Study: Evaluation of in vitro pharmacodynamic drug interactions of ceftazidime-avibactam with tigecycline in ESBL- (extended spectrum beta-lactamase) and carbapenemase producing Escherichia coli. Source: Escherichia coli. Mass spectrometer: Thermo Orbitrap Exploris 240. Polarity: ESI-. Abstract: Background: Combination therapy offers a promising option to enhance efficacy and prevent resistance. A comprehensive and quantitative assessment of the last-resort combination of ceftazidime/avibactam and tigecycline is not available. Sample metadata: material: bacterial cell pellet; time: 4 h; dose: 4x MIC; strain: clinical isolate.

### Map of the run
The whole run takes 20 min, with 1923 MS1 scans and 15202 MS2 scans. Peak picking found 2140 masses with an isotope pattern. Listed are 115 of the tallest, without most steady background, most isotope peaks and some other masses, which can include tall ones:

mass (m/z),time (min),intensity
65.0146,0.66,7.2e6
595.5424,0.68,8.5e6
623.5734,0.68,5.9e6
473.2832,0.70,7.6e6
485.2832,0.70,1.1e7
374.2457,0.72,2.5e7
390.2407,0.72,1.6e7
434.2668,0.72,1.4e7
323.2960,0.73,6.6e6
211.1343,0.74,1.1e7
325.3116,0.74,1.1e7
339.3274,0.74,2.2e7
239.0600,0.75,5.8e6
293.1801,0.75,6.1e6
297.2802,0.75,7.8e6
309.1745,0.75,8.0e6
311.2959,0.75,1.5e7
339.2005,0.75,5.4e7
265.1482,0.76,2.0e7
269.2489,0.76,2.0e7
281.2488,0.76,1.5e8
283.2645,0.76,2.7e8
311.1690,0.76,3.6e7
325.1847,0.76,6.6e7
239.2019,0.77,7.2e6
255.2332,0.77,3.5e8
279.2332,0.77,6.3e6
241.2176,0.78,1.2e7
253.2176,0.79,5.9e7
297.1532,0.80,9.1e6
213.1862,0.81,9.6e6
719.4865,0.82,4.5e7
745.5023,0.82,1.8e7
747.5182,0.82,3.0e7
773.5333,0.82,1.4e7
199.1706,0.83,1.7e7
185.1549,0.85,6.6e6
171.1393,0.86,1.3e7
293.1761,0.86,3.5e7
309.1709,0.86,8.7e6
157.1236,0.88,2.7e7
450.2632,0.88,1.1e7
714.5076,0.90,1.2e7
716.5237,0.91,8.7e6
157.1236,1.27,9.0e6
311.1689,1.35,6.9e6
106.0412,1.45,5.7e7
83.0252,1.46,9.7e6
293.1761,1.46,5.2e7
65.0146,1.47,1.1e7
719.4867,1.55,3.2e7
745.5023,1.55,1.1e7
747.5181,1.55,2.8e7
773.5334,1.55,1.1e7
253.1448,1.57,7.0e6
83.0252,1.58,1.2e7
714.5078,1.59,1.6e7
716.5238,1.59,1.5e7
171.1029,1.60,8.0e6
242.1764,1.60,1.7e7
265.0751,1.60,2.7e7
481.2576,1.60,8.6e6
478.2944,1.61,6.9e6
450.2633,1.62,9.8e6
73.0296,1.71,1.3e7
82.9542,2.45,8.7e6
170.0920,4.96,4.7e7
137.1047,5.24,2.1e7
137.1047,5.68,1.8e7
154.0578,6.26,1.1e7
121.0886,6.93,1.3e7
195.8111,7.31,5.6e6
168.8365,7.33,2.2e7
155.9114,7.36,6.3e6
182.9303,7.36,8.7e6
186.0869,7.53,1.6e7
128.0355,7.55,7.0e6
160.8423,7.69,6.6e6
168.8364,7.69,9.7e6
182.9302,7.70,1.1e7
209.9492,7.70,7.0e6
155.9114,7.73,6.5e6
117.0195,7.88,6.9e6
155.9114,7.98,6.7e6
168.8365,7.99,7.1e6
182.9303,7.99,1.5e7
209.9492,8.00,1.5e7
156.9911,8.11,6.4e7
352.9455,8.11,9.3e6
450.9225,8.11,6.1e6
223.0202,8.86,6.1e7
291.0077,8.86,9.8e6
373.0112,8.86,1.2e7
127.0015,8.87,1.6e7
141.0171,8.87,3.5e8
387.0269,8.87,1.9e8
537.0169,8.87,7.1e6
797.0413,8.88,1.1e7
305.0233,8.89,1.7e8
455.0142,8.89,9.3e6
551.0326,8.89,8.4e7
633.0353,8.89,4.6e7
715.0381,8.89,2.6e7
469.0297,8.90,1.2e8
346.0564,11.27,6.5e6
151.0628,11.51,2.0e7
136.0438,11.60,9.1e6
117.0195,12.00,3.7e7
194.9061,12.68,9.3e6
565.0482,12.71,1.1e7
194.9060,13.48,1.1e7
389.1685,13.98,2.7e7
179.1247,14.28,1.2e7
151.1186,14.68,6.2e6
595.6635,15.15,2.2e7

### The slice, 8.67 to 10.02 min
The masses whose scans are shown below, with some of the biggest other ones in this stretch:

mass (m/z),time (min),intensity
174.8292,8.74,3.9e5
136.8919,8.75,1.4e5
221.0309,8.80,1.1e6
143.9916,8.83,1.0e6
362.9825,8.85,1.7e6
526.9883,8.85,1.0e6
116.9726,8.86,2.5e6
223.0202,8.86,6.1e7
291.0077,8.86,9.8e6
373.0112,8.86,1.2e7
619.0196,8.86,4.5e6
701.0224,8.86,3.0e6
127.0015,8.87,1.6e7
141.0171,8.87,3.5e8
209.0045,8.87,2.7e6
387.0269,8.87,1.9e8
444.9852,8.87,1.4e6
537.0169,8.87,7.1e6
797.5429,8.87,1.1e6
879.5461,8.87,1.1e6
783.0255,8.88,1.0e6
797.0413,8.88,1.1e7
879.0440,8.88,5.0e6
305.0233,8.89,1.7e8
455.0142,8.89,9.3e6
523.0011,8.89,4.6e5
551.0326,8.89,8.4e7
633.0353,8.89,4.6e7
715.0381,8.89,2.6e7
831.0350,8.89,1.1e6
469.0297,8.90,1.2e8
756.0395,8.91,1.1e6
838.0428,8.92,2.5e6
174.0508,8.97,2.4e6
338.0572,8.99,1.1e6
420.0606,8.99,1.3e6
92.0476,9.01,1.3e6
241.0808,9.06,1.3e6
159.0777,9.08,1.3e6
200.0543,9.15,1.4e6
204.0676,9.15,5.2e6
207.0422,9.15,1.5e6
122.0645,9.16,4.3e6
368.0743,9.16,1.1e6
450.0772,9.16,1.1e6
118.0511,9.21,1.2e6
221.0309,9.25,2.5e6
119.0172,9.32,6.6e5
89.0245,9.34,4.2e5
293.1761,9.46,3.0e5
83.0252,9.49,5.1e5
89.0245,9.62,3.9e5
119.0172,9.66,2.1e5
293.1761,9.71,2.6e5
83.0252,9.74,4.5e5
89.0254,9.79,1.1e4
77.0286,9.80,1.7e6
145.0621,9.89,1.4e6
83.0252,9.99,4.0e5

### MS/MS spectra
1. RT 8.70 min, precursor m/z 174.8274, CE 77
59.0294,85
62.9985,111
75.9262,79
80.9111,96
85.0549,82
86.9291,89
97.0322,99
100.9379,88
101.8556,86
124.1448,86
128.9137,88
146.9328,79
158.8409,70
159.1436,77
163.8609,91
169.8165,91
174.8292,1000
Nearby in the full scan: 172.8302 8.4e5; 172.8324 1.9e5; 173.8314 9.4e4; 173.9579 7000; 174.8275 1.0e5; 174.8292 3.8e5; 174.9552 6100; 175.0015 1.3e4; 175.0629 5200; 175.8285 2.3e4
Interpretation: Reads as inorganic or metal-containing ion.

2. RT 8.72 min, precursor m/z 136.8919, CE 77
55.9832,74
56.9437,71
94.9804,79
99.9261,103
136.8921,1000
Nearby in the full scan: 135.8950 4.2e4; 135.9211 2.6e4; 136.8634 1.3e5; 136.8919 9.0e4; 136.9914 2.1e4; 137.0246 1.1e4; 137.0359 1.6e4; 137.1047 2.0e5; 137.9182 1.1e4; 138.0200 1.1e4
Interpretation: Reads as inorganic or metal-containing ion. The spectrum may be mixed.

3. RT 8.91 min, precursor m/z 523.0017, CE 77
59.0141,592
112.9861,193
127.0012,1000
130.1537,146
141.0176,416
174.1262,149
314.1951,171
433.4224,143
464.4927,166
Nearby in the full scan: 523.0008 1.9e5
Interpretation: Reads as salt cluster ion (C12H15O12F3Na5-).

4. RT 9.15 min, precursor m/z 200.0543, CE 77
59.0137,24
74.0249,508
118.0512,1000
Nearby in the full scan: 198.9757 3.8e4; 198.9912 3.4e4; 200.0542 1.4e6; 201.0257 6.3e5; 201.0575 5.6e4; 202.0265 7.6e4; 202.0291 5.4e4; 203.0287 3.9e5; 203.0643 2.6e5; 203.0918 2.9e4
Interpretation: No formula scored well. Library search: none.

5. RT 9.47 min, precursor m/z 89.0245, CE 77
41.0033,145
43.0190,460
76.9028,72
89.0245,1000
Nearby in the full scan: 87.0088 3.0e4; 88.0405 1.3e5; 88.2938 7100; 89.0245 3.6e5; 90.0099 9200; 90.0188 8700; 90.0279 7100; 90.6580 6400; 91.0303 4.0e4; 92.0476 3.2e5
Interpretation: Composition C3H5O3-; not identified further.
Fragment ions: 41.0033 C2HO- (CH4O2 lost); 43.0190 C2H3O- (CH2O2 lost); 89.0245 C3H5O3- (precursor)

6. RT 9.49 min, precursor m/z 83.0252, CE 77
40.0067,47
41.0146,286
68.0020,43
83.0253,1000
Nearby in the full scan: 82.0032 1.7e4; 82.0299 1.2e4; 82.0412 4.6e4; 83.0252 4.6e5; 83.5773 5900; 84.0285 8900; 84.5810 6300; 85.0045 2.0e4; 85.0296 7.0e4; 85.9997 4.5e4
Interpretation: Likely formula C3H4N2O ([M-H]-, ion C3H3N2O-).
Fragment ions: 68.0020 C2N2O-•; 83.0253 C3H3N2O- (precursor)
Chance of each structure for C3H4N2O [M-H]-: N-cyanoacetamide, CC(=O)NC#N: 43%; something else: 57%

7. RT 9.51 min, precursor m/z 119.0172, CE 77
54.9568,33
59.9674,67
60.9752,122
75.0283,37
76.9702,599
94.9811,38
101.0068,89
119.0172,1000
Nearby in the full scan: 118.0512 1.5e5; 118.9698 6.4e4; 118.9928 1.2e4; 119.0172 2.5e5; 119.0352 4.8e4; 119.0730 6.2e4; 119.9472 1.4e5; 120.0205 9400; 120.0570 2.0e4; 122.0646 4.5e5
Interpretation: Best ion formula, uncertain: C4H7O2S-. Class: Sulfonyls.
Fragment ions: 60.9752 CHOS- (C3H6O lost); 75.0283 C3H7S- (CO2 lost); 76.9702 CHO2S- (C3H6 lost); 101.0068 C4H5OS- (H2O lost); 119.0172 C4H7O2S- (precursor)

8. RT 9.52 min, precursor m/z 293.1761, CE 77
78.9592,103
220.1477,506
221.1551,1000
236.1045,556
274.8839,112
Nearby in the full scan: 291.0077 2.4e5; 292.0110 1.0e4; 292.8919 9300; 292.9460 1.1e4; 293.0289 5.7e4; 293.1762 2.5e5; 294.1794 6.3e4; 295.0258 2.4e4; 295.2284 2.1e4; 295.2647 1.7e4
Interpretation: Likely formula C17H26O4 ([M-H]-, ion C17H25O4-).
Fragment ions: 220.1477 C14H20O2-•; 221.1551 C14H21O2- (C3H4O2 lost)
Chance of each structure for C17H26O4 [M-H]-: CC(C)(C)C1=CC(O)(CCC(=O)O)C=C(C(C)(C)C)C1=O: 36%; CCOC(=O)C1=CC(O)(C(C)(C)C)C(=O)C(C(C)(C)C)=C1: 4%; (3,5-ditert-butyl-4-hydroxyphenyl) 3-hydroxypropanoate, CC(C)(C)c1cc(OC(=O)CCO)cc(C(C)(C)C)c1O: 4%; something else: 56%

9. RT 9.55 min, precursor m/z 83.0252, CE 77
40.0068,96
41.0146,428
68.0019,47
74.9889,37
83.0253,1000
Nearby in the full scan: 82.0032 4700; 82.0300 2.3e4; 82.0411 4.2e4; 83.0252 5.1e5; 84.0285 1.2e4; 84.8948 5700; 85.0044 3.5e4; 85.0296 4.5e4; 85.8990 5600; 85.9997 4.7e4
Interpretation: Likely formula C3H4N2O ([M-H]-, ion C3H3N2O-).
Fragment ions: 68.0019 C2N2O-•; 83.0253 C3H3N2O- (precursor)
Chance of each structure for C3H4N2O [M-H]-: N-cyanoacetamide, CC(=O)NC#N: 43%; something else: 57%

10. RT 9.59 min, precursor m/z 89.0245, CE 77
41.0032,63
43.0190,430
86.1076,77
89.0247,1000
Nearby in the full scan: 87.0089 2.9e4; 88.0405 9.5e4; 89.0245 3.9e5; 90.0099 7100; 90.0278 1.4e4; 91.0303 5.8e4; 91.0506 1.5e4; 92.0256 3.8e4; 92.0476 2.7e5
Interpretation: Composition C3H5O3-; not identified further.
Fragment ions: 41.0032 C2HO- (CH4O2 lost); 43.0190 C2H3O- (CH2O2 lost); 89.0247 C3H5O3- (precursor)

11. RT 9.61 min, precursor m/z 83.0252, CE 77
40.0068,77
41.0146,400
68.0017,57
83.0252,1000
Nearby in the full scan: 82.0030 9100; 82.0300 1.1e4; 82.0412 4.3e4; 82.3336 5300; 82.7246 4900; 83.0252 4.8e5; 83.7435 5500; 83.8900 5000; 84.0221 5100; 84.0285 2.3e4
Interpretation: Likely formula C3H4N2O ([M-H]-, ion C3H3N2O-).
Fragment ions: 68.0017 C2N2O-•; 83.0252 C3H3N2O- (precursor)
Chance of each structure for C3H4N2O [M-H]-: N-cyanoacetamide, CC(=O)NC#N: 43%; something else: 57%

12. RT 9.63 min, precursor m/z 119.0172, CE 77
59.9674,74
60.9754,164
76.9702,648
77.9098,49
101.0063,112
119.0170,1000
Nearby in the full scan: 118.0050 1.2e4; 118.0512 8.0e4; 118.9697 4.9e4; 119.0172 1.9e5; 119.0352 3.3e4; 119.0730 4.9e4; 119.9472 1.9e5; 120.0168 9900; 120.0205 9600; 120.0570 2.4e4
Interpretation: Best ion formula, uncertain: C4H7O2S-. Class: Sulfonyls.
Fragment ions: 60.9754 CHOS- (C3H6O lost); 76.9702 CHO2S- (C3H6 lost); 101.0063 C4H5OS- (H2O lost); 119.0170 C4H7O2S- (precursor)

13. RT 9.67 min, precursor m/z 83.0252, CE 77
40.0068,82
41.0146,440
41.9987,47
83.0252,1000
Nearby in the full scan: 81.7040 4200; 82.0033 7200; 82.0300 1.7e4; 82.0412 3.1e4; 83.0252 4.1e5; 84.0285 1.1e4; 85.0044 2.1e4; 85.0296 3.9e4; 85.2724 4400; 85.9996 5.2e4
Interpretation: Likely formula C3H4N2O ([M-H]-, ion C3H3N2O-).
Fragment ions: 41.9987 CNO- (C2H3N lost); 83.0252 C3H3N2O- (precursor)
Chance of each structure for C3H4N2O [M-H]-: N-cyanoacetamide, CC(=O)NC#N: 32%; something else: 68%

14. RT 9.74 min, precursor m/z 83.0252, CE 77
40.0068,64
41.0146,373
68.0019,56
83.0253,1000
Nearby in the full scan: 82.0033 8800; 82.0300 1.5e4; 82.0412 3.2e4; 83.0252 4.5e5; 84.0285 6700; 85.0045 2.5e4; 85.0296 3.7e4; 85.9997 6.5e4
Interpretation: Likely formula C3H4N2O ([M-H]-, ion C3H3N2O-).
Fragment ions: 68.0019 C2N2O-•; 83.0253 C3H3N2O- (precursor)
Chance of each structure for C3H4N2O [M-H]-: N-cyanoacetamide, CC(=O)NC#N: 43%; something else: 57%

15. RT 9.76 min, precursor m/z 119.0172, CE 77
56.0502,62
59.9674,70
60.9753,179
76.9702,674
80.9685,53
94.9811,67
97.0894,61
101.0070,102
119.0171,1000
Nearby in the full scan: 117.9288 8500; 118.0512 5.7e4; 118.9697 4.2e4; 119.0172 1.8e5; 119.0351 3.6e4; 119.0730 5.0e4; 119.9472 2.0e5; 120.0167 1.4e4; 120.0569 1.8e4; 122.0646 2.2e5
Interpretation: Best ion formula, uncertain: C4H7O2S-. Class: Sulfonyls.
Fragment ions: 60.9753 CHOS- (C3H6O lost); 76.9702 CHO2S- (C3H6 lost); 101.0070 C4H5OS- (H2O lost); 119.0171 C4H7O2S- (precursor)

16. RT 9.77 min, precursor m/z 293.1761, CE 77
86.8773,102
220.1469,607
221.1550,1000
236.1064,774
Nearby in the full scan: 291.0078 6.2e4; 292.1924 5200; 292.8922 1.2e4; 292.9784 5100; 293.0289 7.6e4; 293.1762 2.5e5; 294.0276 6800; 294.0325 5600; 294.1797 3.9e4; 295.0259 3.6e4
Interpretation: Likely formula C17H26O4 ([M-H]-, ion C17H25O4-).
Fragment ions: 220.1469 C14H20O2-•; 221.1550 C14H21O2- (C3H4O2 lost); 236.1064 C13H16O4-•
Chance of each structure for C17H26O4 [M-H]-: CC(C)(C)C1=CC(O)(CCC(=O)O)C=C(C(C)(C)C)C1=O: 36%; CCOC(=O)C1=CC(O)(C(C)(C)C)C(=O)C(C(C)(C)C)=C1: 4%; (3,5-ditert-butyl-4-hydroxyphenyl) 3-hydroxypropanoate, CC(C)(C)c1cc(OC(=O)CCO)cc(C(C)(C)C)c1O: 4%; something else: 56%

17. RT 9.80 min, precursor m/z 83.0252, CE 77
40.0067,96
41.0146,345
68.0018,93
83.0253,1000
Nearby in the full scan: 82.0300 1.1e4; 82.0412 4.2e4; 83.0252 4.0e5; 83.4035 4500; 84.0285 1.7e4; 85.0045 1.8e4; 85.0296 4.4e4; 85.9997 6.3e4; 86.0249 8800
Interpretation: Likely formula C3H4N2O ([M-H]-, ion C3H3N2O-).
Fragment ions: 68.0018 C2N2O-•; 83.0253 C3H3N2O- (precursor)
Chance of each structure for C3H4N2O [M-H]-: N-cyanoacetamide, CC(=O)NC#N: 43%; something else: 57%

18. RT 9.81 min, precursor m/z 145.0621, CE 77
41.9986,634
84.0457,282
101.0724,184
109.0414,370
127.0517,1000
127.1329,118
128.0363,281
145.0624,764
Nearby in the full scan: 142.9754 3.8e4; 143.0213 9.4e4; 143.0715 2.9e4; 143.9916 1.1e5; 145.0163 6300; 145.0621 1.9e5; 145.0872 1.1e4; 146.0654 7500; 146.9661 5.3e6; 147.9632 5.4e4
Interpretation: Tentative: Glutamine (C5H10N2O3, [M-H]-), N=C(O)CCC(N)C(=O)O, or a close isomer. Alternative with the same formula: Ala-gly (CC(N)C(O)=NCC(=O)O). Belongs to Organic acids and derivatives > Carboxylic acids and derivatives.
Fragment ions: 41.9986 CNO-; 84.0457 C4H6NO- (CH3NO2 lost); 101.0724 C4H9N2O- (CO2 lost); 109.0414 C5H5N2O- (2 H2O lost); 127.0517 C5H7N2O2- (H2O lost); 128.0363 C5H6NO3- (NH3 lost); 145.0624 C5H9N2O3- (precursor)

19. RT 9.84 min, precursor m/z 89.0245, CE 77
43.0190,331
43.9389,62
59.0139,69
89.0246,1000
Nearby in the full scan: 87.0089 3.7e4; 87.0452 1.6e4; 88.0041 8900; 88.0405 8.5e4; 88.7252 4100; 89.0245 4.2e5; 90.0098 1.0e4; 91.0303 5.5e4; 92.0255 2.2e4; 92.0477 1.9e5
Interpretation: Composition C3H5O3-; not identified further.
Fragment ions: 43.0190 C2H3O- (CH2O2 lost); 59.0139 C2H3O2- (CH2O lost); 89.0246 C3H5O3- (precursor)

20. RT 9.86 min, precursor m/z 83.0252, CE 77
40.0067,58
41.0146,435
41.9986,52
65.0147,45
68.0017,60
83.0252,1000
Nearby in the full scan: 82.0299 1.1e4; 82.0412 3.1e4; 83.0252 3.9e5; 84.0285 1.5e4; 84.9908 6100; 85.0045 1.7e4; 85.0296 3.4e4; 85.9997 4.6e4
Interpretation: Composition C3H3N2O-; not identified further.
Fragment ions: 41.9986 CNO- (C2H3N lost); 65.0147 C3HN2- (H2O lost); 68.0017 C2N2O-•; 83.0252 C3H3N2O- (precursor)

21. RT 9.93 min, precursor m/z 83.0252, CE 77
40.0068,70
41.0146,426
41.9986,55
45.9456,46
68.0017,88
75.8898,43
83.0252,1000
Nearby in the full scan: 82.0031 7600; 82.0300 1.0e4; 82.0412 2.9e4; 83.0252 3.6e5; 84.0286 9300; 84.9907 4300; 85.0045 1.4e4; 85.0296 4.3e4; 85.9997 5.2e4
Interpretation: Composition C3H3N2O-; not identified further.
Fragment ions: 41.9986 CNO- (C2H3N lost); 68.0017 C2N2O-•; 83.0252 C3H3N2O- (precursor)

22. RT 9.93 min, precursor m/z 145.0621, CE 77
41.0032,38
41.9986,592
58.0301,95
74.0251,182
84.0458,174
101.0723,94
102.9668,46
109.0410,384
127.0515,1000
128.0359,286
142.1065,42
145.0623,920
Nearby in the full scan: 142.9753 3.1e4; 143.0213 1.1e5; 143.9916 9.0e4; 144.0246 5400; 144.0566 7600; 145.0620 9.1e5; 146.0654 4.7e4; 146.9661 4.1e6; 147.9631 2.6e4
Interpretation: Composition C5H9N2O3-; not identified further. Class: Carboxylic acids and derivatives.
Fragment ions: 41.9986 CNO-; 58.0301 C2H4NO- (C3H5NO2 lost); 74.0251 C2H4NO2- (C3H5NO lost); 84.0458 C4H6NO- (CH3NO2 lost); 101.0723 C4H9N2O- (CO2 lost); 109.0410 C5H5N2O- (2 H2O lost); 127.0515 C5H7N2O2- (H2O lost); 128.0359 C5H6NO3- (NH3 lost); 145.0623 C5H9N2O3- (precursor)

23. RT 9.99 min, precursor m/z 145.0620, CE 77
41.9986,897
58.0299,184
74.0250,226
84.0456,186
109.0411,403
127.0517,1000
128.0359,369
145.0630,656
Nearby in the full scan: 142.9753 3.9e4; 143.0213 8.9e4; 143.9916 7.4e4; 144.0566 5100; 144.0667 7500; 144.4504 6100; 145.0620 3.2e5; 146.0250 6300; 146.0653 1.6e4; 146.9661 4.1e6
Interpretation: [M-H]- of Glutamine (C5H10N2O3); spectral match. N=C(O)CCC(N)C(=O)O Could also be Ala-gly (CC(N)C(O)=NCC(=O)O). Class: Organic acids and derivatives > Carboxylic acids and derivatives.
Fragment ions: 41.9986 CNO-; 58.0299 C2H4NO- (C3H5NO2 lost); 74.0250 C2H4NO2- (C3H5NO lost); 84.0456 C4H6NO- (CH3NO2 lost); 109.0411 C5H5N2O- (2 H2O lost); 127.0517 C5H7N2O2- (H2O lost); 128.0359 C5H6NO3- (NH3 lost); 145.0630 C5H9N2O3- (precursor)

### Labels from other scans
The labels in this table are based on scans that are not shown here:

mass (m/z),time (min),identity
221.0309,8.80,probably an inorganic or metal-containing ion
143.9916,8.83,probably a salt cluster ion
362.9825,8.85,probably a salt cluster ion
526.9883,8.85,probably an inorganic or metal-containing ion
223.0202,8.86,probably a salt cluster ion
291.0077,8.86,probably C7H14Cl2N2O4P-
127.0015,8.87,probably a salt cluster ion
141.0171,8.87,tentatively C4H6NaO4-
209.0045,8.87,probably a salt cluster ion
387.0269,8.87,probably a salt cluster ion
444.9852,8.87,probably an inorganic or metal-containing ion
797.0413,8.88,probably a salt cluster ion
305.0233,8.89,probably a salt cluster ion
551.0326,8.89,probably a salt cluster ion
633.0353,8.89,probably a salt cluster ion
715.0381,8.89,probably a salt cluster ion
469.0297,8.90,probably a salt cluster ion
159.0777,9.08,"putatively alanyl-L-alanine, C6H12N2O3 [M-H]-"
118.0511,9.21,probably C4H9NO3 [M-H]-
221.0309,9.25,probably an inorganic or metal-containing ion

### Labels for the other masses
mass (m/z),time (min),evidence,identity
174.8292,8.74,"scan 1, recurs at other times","probably an inorganic or metal-containing ion (perhaps background, or a peak's tail)"
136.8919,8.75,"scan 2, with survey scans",probably an isotope peak of 134.8949
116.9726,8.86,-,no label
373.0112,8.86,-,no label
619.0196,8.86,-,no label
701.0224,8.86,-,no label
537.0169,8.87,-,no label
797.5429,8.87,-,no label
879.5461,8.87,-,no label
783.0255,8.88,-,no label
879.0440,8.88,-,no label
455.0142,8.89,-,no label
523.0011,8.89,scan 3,probably a salt cluster ion
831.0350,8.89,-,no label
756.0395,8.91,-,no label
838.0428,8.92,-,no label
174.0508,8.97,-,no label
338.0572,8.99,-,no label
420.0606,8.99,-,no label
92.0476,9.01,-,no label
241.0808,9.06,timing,probably [M-H+CH3COONa]- of the molecule that gives 159.0777 (putatively alanyl-L-alanine)
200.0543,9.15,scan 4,no label
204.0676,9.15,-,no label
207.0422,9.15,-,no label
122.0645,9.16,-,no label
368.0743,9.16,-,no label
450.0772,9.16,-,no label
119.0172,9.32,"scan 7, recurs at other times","tentatively C4H7O2S- (perhaps background, or a peak's tail)"
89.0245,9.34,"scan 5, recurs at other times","C3H5O3- (perhaps background, or a peak's tail)"
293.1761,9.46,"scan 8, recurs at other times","probably C17H26O4 [M-H]- (perhaps background, or a peak's tail)"
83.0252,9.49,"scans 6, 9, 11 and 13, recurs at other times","probably C3H4N2O [M-H]- (perhaps background, or a peak's tail)"
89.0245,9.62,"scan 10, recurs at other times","C3H5O3- (perhaps background, or a peak's tail)"
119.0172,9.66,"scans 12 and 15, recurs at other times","tentatively C4H7O2S- (perhaps background, or a peak's tail)"
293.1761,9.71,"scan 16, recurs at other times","probably C17H26O4 [M-H]- (perhaps background, or a peak's tail)"
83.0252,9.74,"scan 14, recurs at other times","probably C3H4N2O [M-H]- (perhaps background, or a peak's tail)"
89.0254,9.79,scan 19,C3H5O3-
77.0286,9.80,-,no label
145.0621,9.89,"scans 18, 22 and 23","putatively Glutamine or an isomer, C5H10N2O3 [M-H]-"
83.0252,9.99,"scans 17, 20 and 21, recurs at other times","probably C3H4N2O [M-H]- (perhaps background, or a peak's tail)"

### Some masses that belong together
- At 9.08 min, 2 masses probably come from one molecule, putatively alanyl-L-alanine (C6H12N2O3): 159.0777 [M-H]- and 241.0808 [M-H+CH3COONa]-.